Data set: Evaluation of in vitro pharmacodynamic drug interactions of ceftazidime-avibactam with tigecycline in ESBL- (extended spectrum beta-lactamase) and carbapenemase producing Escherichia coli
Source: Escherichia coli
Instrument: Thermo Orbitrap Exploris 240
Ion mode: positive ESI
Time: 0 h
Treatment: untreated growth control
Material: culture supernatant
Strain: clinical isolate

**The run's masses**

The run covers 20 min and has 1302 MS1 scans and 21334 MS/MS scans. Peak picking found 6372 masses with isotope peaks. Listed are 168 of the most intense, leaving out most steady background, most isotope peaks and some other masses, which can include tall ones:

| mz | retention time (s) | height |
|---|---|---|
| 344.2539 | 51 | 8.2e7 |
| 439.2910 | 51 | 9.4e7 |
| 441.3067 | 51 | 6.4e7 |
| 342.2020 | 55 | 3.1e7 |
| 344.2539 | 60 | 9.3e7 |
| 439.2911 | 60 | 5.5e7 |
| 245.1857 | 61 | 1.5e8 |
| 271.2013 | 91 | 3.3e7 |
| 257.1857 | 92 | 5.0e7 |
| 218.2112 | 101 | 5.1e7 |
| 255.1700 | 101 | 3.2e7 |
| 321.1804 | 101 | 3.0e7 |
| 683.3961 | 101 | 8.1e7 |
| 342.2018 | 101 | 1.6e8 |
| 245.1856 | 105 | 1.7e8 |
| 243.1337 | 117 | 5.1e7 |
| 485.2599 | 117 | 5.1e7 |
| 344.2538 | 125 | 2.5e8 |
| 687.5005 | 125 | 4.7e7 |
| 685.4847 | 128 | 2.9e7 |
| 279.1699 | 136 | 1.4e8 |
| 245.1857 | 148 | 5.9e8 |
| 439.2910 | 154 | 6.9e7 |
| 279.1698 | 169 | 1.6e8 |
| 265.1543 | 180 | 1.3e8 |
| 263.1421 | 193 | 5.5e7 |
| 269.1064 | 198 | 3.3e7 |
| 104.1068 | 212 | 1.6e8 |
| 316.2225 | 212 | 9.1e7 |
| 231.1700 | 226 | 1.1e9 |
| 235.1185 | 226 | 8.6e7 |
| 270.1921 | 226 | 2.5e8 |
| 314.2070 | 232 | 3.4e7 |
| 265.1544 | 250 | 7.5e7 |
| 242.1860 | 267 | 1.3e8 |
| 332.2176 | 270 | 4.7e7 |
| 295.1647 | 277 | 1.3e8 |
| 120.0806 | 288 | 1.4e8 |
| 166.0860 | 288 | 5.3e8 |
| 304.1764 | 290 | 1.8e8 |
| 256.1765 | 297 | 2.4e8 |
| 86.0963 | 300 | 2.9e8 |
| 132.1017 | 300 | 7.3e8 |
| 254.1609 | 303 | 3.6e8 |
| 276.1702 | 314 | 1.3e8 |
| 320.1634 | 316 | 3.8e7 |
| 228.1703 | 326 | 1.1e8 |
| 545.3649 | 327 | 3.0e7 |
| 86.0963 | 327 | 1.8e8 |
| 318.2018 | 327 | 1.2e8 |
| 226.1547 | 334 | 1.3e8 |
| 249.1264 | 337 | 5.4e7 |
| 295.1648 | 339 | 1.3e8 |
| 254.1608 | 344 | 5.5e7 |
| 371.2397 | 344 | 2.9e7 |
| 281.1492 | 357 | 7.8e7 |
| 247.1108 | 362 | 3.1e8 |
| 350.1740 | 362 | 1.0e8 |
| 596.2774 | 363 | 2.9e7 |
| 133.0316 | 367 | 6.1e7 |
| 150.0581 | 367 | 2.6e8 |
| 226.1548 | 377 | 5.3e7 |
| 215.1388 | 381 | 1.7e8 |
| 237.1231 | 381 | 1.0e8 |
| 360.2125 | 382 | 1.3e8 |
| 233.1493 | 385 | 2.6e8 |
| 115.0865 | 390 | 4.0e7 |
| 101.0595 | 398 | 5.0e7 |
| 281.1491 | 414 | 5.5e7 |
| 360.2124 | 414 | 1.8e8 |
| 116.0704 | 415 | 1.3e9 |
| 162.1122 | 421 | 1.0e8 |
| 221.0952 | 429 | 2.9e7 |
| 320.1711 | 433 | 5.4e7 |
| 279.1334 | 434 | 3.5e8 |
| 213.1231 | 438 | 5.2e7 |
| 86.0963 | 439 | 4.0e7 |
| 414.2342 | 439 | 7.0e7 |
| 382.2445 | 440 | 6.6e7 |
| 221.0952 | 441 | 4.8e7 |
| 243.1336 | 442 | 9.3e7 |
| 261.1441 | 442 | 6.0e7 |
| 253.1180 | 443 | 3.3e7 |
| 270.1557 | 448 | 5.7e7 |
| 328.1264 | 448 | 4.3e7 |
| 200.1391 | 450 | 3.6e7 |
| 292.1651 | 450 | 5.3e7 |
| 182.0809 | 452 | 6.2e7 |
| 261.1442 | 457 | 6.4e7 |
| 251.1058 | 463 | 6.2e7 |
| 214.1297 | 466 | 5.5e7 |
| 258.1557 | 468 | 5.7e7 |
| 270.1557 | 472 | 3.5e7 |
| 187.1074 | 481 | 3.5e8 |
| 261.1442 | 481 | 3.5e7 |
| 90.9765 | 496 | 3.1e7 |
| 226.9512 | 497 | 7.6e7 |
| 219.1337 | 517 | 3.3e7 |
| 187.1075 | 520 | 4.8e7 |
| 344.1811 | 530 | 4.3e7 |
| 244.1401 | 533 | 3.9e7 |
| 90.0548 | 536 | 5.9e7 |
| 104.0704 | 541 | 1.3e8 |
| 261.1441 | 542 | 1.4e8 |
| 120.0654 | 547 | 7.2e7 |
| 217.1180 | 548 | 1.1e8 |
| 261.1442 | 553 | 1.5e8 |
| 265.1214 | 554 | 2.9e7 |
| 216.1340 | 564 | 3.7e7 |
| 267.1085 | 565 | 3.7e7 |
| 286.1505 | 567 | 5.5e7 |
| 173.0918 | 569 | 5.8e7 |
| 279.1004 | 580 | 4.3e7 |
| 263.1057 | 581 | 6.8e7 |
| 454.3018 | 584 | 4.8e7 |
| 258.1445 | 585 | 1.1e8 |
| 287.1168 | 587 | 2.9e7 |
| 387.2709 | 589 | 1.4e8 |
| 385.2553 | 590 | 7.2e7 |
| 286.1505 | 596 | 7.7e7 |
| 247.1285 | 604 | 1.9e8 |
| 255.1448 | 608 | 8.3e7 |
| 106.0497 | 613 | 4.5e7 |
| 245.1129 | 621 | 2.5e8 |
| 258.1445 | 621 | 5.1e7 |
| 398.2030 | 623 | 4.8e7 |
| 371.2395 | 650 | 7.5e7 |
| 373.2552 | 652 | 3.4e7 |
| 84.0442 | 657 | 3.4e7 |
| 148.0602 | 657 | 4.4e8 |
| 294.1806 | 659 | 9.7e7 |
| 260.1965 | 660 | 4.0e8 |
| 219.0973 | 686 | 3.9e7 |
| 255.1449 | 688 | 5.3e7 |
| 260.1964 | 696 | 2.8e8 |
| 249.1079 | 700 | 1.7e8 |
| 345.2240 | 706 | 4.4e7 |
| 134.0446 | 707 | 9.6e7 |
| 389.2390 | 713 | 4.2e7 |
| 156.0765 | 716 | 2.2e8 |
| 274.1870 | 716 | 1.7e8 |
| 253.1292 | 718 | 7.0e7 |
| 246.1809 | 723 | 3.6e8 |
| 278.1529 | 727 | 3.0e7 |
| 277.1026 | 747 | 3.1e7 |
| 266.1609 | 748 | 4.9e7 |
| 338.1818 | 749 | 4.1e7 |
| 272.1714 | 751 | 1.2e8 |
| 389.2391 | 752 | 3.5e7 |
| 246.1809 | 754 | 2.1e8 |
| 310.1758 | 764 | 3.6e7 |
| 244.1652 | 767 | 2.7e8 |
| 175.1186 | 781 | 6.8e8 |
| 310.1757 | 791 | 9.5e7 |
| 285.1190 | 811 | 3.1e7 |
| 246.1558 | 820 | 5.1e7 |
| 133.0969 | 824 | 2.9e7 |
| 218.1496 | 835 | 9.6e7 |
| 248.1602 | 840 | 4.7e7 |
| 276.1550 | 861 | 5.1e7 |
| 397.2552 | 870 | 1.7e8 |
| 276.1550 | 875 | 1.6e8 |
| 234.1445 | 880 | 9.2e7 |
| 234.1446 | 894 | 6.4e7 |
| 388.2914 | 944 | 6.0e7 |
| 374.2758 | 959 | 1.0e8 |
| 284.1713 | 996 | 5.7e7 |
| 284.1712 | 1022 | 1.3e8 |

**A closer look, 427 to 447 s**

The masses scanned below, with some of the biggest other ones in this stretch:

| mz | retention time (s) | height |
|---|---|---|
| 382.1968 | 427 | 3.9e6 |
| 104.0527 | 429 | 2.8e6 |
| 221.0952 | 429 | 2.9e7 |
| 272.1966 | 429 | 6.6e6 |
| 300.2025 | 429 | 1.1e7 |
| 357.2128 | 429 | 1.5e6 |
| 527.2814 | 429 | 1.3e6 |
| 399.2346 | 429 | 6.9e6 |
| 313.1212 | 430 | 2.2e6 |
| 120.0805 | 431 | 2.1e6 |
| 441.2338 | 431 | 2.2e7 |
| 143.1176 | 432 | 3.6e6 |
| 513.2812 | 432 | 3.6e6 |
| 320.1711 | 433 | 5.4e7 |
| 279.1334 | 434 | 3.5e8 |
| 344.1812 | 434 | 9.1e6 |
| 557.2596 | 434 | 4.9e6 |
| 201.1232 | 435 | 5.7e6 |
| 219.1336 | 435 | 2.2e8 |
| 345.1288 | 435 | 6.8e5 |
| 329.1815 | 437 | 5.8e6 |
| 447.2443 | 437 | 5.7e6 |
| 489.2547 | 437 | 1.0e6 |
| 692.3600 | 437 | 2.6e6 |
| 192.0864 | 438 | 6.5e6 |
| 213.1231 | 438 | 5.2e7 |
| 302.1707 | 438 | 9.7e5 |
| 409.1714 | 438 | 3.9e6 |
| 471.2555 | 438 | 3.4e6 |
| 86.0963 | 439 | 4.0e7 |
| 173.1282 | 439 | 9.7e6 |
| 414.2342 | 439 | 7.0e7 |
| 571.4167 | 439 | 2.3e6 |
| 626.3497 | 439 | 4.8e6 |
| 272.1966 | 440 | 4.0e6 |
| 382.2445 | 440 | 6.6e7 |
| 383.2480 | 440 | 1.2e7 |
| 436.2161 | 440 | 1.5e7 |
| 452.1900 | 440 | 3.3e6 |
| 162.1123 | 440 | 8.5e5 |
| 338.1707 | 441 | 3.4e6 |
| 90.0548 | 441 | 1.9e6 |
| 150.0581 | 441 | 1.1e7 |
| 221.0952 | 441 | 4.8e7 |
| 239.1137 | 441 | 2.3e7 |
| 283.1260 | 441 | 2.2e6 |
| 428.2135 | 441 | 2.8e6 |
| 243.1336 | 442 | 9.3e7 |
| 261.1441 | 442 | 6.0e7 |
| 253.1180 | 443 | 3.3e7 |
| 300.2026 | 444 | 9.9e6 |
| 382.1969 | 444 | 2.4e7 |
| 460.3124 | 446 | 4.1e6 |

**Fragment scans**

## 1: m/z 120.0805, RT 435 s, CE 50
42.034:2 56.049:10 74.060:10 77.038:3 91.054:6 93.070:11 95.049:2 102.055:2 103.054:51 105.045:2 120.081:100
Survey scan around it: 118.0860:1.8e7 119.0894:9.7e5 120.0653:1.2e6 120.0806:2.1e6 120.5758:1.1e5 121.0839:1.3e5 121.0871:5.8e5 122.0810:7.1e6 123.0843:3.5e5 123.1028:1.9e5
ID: The ion is C8H10N+. May be an in-source fragment.
Peak assignments: 120.081 C8H10N+ precursor; 103.054 C8H7+; 93.070 C7H9+; 91.054 C7H7+; 77.038 C6H5+; 56.049 C3H6N+

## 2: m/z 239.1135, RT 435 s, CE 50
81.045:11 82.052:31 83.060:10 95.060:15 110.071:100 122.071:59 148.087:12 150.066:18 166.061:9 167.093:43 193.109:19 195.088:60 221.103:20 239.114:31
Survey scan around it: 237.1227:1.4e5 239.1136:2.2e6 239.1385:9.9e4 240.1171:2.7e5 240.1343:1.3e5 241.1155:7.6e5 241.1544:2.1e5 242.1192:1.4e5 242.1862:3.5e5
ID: Ion C10H15N4O3+, likely [M+H]+ of C10H14N4O3; structure open. Class: Carboxylic acids and derivatives.
Chance of each structure: CC(O)C1NC(=O)C(Cc2cnc[nH]2)NC1=O as [M+H]+ (in silico): 0.13; Thr-His, CC(O)C(N)C(=O)NC(Cc1cnc[nH]1)C(=O)O as [M+H-H2O]+: 0.10; other: 0.77
Peak assignments: 239.114 C10H15N4O3+ precursor; 221.103 C10H13N4O2+; 195.088 C8H11N4O2+; 193.109 C9H13N4O+; 167.093 C7H11N4O+; 166.061 C7H8N3O2+; 150.066 C7H8N3O+; 148.087 C8H10N3+; 122.071 C6H8N3+; 110.071 C5H8N3+; 95.060 C5H7N2+; 83.060 C4H7N2+; 81.045 C4H5N2+

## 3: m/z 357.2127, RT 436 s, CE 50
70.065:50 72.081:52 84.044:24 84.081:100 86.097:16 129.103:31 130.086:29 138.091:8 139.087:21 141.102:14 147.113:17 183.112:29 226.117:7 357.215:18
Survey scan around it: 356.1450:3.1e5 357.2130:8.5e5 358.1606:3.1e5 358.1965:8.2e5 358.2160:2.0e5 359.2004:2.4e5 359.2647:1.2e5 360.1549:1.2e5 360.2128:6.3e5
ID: Ion C16H29N4O5+, likely [M+H]+ of C16H28N4O5; structure open.
Chance of each structure for C16H28N4O5 [M+H]+: PyroGlu-Val-Lys, CC(C)C(NC(=O)C1CCC(=O)N1)C(=O)NC(CCCCN)C(=O)O: 0.26; other: 0.74
Peak assignments: 357.215 C16H29N4O5+ precursor; 183.112 C9H15N2O2+; 147.113 C6H15N2O2+; 141.102 C7H13N2O+; 139.087 C7H11N2O+; 138.091 C8H12NO+; 130.086 C6H12NO2+; 129.103 C6H13N2O+; 86.097 C5H12N+; 84.081 C5H10N+; 84.044 C4H6NO+; 72.081 C4H10N+; 70.065 C4H8N+

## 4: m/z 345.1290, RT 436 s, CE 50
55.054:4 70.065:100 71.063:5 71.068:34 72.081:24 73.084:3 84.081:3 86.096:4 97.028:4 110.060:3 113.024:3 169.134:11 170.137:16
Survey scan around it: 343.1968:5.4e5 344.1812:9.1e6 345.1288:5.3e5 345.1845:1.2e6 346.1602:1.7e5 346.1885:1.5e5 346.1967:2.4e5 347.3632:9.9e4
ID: Low-mass fragments fit 169.134 C9H17N2O+, 72.081 C4H10N+, 70.065 C4H8N+. Often a marker: 70.065 (proline immonium); isomers are possible. No formula scored well. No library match. The spectrum may be mixed.

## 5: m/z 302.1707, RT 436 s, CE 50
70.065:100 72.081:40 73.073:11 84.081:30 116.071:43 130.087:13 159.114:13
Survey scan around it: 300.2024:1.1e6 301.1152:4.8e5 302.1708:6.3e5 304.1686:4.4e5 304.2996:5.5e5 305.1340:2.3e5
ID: Ion C13H24N3O5+, likely [M+H]+ of C13H23N3O5; structure open.
Peak assignments: 159.114 C7H15N2O2+; 130.087 C6H12NO2+; 116.071 C5H10NO2+; 84.081 C5H10N+; 72.081 C4H10N+; 70.065 C4H8N+

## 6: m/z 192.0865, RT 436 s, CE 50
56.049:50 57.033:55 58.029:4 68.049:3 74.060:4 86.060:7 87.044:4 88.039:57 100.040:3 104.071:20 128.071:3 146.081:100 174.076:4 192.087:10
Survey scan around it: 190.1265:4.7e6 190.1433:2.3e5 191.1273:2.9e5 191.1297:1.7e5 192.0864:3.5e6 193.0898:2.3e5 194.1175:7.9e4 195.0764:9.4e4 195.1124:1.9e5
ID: Ion C7H14NO5+, likely [M+H]+ of C7H13NO5; structure open. Class: Carboxylic acids and derivatives.
Chance of each structure for C7H13NO5 [M+H]+: CC1(C(=O)O)NC(CO)(CO)CO1: 0.34; other: 0.66
Peak assignments: 192.087 C7H14NO5+ precursor; 174.076 C7H12NO4+; 146.081 C6H12NO3+; 104.071 C4H10NO2+; 88.039 C3H6NO2+; 87.044 C4H7O2+; 86.060 C4H8NO+; 74.060 C3H8NO+; 57.033 C3H5O+; 56.049 C3H6N+

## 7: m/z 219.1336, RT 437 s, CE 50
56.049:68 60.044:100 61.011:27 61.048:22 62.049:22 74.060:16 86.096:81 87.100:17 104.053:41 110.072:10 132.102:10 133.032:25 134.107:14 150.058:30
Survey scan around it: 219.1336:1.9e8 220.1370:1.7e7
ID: Ion C9H19N2O4+, likely [M+H]+ of C9H18N2O4; structure open. Class: Carboxylic acids and derivatives.
Peak assignments: 132.102 C6H14NO2+; 86.096 C5H12N+; 74.060 C3H8NO+; 60.044 C2H6NO+; 56.049 C3H6N+

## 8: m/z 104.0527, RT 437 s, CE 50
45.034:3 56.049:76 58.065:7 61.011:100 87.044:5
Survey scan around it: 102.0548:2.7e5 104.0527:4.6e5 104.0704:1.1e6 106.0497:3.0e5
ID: The ion is C4H10NS+. May be an in-source fragment.
Peak assignments: 61.011 C2H5S+; 58.065 C3H8N+; 56.049 C3H6N+

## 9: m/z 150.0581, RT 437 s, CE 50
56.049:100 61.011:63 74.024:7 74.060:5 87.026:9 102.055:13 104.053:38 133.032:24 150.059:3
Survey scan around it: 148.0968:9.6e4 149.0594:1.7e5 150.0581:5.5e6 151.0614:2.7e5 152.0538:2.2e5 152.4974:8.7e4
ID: Neutral formula C5H11NO2S ([M+H]+); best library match Methionine, SMILES CSCCC(N)C(=O)O. Compound class: Organic acids and derivatives > Carboxylic acids and derivatives.
Peak assignments: 150.059 C5H12NO2S+ precursor; 133.032 C5H9O2S+; 104.053 C4H10NS+; 102.055 C4H8NO2+; 87.026 C4H7S+; 74.060 C3H8NO+; 74.024 C2H4NO2+; 61.011 C2H5S+; 56.049 C3H6N+

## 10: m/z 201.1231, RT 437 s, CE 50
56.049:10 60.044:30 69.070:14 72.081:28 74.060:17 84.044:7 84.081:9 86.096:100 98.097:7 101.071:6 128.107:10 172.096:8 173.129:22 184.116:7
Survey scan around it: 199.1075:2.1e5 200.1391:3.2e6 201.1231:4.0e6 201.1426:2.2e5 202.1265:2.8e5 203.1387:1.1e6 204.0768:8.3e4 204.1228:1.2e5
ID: The ion is C9H17N2O3+.
Peak assignments: 173.129 C8H17N2O2+; 172.096 C8H14NO3+; 128.107 C7H14NO+; 101.071 C4H9N2O+; 98.097 C6H12N+; 86.096 C5H12N+; 84.081 C5H10N+; 84.044 C4H6NO+; 74.060 C3H8NO+; 72.081 C4H10N+; 69.070 C5H9+; 60.044 C2H6NO+; 56.049 C3H6N+

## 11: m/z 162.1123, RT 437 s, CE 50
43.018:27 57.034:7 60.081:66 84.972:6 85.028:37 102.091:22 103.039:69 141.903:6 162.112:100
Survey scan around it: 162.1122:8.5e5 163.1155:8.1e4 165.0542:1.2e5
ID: The ion is C7H16NO3+. Class: Organonitrogen compounds.
Peak assignments: 162.112 C7H16NO3+ precursor; 103.039 C4H7O3+; 102.091 C5H12NO+; 85.028 C4H5O2+; 60.081 C3H10N+; 57.034 C3H5O+; 43.018 C2H3O+

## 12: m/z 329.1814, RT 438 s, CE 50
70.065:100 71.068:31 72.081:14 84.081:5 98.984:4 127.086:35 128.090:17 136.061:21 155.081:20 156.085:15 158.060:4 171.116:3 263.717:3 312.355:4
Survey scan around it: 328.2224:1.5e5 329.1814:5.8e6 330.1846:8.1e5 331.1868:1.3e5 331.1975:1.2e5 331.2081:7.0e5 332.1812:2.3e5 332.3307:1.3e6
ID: Ion C14H25N4O5+, likely [M+H]+ of C14H24N4O5; structure open.
Peak assignments: 158.060 C10H8NO+; 155.081 C7H11N2O2+; 136.061 C4H10NO4+; 127.086 C6H11N2O+; 84.081 C5H10N+; 72.081 C4H10N+; 70.065 C4H8N+

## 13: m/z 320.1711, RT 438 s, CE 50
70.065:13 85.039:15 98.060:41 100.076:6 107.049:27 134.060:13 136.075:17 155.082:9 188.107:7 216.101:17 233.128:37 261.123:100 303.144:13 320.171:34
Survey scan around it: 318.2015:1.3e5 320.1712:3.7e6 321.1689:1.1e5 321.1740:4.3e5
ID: Ion C15H22N5O3+, likely [M+H]+ of C15H21N5O3; structure open.
Chance of each structure for C15H21N5O3 [M+H]+: N=C(N)NCCCC1NC(=O)C(Cc2ccc(O)cc2)NC1=O: 0.50; other: 0.50
Peak assignments: 320.171 C15H22N5O3+ precursor; 303.144 C15H19N4O3+; 261.123 C14H17N2O3+; 233.128 C13H17N2O2+; 216.101 C13H14NO2+; 188.107 C12H14NO+; 155.082 C7H11N2O2+; 136.075 C8H10NO+; 134.060 C8H8NO+; 107.049 C7H7O+; 100.076 C5H10NO+; 98.060 C5H8NO+; 85.039 C3H5N2O+; 70.065 C4H8N+

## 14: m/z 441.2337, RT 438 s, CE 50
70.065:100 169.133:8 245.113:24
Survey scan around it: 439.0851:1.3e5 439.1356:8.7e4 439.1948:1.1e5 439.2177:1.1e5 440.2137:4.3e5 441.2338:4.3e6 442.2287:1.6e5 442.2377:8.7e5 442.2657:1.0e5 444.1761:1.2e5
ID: Ion C20H33N4O7+, likely [M+H]+ of C20H32N4O7; structure open. Class: Polypeptides.
Chance of each structure for C20H32N4O7 [M+H]+: CC(C)C(NC(=O)C1CCCN1)C(=O)N1CCCC1C(=O)NC(CCC(=O)O)C(=O)O (in silico): 0.16; CC(C)C(N)C(=O)N1CCCC1C(=O)N1CCCC1C(=O)NC(CCC(=O)O)C(=O)O (in silico): 0.03; other: 0.81
Peak assignments: 245.113 C10H17N2O5+; 169.133 C9H17N2O+; 70.065 C4H8N+

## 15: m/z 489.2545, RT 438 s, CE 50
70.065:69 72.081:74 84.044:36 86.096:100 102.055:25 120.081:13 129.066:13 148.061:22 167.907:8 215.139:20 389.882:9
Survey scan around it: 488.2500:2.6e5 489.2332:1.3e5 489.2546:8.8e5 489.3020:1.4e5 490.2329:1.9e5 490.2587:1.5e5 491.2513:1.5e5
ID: Ion C21H37N4O9+, likely [M+H]+ of C21H36N4O9; structure open. Class: Polypeptides.
Peak assignments: 215.139 C10H19N2O3+; 148.061 C5H10NO4+; 129.066 C5H9N2O2+; 120.081 C8H10N+; 102.055 C4H8NO2+; 86.096 C5H12N+; 84.044 C4H6NO+; 72.081 C4H10N+; 70.065 C4H8N+

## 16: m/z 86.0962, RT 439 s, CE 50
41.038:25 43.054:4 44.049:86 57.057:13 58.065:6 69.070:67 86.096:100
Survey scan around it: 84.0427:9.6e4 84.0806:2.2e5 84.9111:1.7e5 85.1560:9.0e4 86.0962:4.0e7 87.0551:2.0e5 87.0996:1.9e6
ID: The ion is C5H12N+. May be an in-source fragment.
Peak assignments: 86.096 C5H12N+ precursor; 69.070 C5H9+; 58.065 C3H8N+; 44.049 C2H6N+; 43.054 C3H7+; 41.038 C3H5+

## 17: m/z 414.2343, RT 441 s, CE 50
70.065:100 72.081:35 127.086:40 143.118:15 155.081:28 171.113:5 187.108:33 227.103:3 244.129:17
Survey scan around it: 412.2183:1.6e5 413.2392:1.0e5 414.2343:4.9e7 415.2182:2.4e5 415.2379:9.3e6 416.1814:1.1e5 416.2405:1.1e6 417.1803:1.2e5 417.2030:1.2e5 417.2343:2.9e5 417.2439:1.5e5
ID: Tentatively CC(N)C(=O)NC(C(=O)NCC(=O)N1CCCC1C(=O)NC(C)C(=O)O)C(C)C or a related isomer (C18H31N5O6, [M+H]+). Class: Polypeptides.
Chance of each structure for C18H31N5O6 [M+H]+: CC(N)C(=O)NC(C(=O)NCC(=O)N1CCCC1C(=O)NC(C)C(=O)O)C(C)C: 0.39; CC(NC(=O)C1CCCN1C(=O)CNC(=O)C(C)NC(=O)C(N)C(C)C)C(=O)O (in silico): 0.03; other: 0.58
Peak assignments: 244.129 C10H18N3O4+; 187.108 C8H15N2O3+; 171.113 C8H15N2O2+; 155.081 C7H11N2O2+; 143.118 C7H15N2O+; 127.086 C6H11N2O+; 72.081 C4H10N+; 70.065 C4H8N+

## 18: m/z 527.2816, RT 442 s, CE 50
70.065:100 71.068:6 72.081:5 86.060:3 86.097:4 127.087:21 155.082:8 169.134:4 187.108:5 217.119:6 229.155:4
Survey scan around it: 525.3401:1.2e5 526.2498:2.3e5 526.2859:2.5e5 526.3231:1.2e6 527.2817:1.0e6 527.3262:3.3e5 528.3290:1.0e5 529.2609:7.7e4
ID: Ion formula probably C23H39N6O8+. Class: Polypeptides.
Peak assignments: 217.119 C10H13N6+; 187.108 C8H15N2O3+; 169.134 C9H17N2O+; 155.082 C7H11N2O2+; 127.087 C6H11N2O+; 86.097 C5H12N+; 72.081 C4H10N+; 70.065 C4H8N+

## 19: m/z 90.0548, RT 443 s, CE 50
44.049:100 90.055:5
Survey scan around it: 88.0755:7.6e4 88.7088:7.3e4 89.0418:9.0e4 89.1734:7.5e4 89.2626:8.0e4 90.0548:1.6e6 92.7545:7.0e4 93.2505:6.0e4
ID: [M+H]+ of C3H7NO2; best candidate, uncertain: Alanine, CC(N)C(=O)O. Class: Carboxylic acids and derivatives.
Chance of each structure for C3H7NO2 [M+H]+: Alanine, CC(N)C(=O)O: 0.51; Sarcosine, CNCC(=O)O: 0.13; other: 0.36
Peak assignments: 90.055 C3H8NO2+ precursor; 44.049 C2H6N+

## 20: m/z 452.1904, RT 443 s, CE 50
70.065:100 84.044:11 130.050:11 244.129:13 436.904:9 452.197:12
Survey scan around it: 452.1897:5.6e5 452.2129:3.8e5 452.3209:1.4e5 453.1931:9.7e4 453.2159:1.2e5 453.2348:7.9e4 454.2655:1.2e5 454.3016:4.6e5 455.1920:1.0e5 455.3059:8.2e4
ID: Appears at about the same time as scan 17, and together they fit one molecule, C18H31N5O6, as [M+H]+ there and [M+K]+ here. The ion is then C18H31KN5O6+.
Peak assignments: 244.129 C10H18N3O4+; 84.044 C4H6NO+; 70.065 C4H8N+

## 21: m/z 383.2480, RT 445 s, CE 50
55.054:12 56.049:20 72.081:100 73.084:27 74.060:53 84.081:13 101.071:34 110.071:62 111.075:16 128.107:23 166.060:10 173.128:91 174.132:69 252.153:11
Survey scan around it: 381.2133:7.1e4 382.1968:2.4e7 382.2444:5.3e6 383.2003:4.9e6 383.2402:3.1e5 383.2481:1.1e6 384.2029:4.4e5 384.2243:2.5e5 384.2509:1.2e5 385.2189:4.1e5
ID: Tentatively CCC(C)C(N)C(=O)NC(Cc1cnc[nH]1)C(=O)NC(CC(C)C)C(=O)O or a related isomer (C18H31N5O4, [M+H]+). Class: Polypeptides. The selected precursor is its M+1 isotope peak. The spectrum may be mixed.

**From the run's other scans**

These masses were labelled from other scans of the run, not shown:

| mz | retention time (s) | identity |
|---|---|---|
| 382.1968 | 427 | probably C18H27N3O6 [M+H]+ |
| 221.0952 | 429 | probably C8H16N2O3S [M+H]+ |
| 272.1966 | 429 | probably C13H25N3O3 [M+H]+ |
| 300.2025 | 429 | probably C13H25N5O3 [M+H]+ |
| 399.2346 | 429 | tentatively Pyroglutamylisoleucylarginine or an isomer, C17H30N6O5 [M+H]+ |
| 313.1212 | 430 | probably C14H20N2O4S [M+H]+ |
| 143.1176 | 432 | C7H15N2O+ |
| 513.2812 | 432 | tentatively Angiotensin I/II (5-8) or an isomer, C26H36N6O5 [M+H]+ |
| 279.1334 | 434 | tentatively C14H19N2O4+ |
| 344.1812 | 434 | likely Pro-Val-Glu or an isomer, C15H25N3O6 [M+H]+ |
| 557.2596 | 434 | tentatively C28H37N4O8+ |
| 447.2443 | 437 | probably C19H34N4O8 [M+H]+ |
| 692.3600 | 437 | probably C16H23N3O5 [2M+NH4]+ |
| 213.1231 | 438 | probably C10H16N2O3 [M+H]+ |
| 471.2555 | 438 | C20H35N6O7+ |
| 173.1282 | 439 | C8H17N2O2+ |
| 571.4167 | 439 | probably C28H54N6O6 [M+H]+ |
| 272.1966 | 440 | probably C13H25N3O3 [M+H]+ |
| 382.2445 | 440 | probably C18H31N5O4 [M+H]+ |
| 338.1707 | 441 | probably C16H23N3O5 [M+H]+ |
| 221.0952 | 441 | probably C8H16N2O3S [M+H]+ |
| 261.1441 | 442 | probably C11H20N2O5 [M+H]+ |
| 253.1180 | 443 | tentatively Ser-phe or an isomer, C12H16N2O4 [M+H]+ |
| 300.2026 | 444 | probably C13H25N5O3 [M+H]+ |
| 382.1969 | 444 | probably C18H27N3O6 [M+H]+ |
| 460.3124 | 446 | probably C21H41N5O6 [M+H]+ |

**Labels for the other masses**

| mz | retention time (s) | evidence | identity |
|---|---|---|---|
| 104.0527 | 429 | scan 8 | C4H10NS+ |
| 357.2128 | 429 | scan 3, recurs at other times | probably C16H28N4O5 [M+H]+ (perhaps background, or a peak's tail) |
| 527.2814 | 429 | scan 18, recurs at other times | tentatively C23H39N6O8+ (perhaps background, or a peak's tail) |
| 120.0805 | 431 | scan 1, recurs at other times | C8H10N+ (perhaps background, or a peak's tail) |
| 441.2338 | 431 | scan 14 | probably C20H32N4O7 [M+H]+ |
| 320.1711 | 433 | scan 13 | probably C15H21N5O3 [M+H]+ |
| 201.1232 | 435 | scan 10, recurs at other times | C9H17N2O3+ (perhaps background, or a peak's tail) |
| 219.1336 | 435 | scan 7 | probably C9H18N2O4 [M+H]+ |
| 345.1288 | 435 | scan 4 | no label |
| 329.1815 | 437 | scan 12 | probably C14H24N4O5 [M+H]+ |
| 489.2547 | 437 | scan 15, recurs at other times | probably C21H36N4O9 [M+H]+ (perhaps background, or a peak's tail) |
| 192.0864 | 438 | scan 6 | probably C7H13NO5 [M+H]+ |
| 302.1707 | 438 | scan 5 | probably C13H23N3O5 [M+H]+ |
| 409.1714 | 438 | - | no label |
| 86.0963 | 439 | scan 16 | C5H12N+ |
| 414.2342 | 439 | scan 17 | tentatively CC(N)C(=O)NC(C(=O)NCC(=O)N1CCCC1C(=O)NC(C)C(=O)O)C(C)C or an isomer, C18H31N5O6 [M+H]+ |
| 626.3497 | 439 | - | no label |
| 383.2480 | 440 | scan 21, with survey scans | probably an isotope peak of 382.2445 |
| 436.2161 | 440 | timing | probably [M+Na]+ of the molecule that gives 414.2342 (C18H31N5O6) |
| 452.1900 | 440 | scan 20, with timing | probably [M+K]+ of the molecule that gives 414.2342 (C18H31N5O6) |
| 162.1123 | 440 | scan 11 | C7H16NO3+ |
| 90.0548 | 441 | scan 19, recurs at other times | tentatively Alanine, C3H7NO2 [M+H]+ (perhaps background, or a peak's tail) |
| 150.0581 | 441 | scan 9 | putatively Methionine, C5H11NO2S [M+H]+ |
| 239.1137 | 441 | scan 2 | probably C10H14N4O3 [M+H]+ |
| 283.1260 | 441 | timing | probably [M+Na]+ of the molecule that gives 261.1441 (C11H20N2O5) |
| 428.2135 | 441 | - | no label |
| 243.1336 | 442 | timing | probably [M+H-H2O]+ of the molecule that gives 261.1441 (C11H20N2O5) |

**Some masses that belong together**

- At 439 s, 3 masses probably come from one molecule, tentatively CC(N)C(=O)NC(C(=O)NCC(=O)N1CCCC1C(=O)NC(C)C(=O)O)C(C)C or an isomer (C18H31N5O6): 414.2342 [M+H]+, 436.2161 [M+Na]+ and 452.1900 [M+K]+.
- At 442 s, 3 masses probably come from one molecule, C11H20N2O5: 261.1441 [M+H]+, 283.1260 [M+Na]+ and 243.1336 [M+H-H2O]+.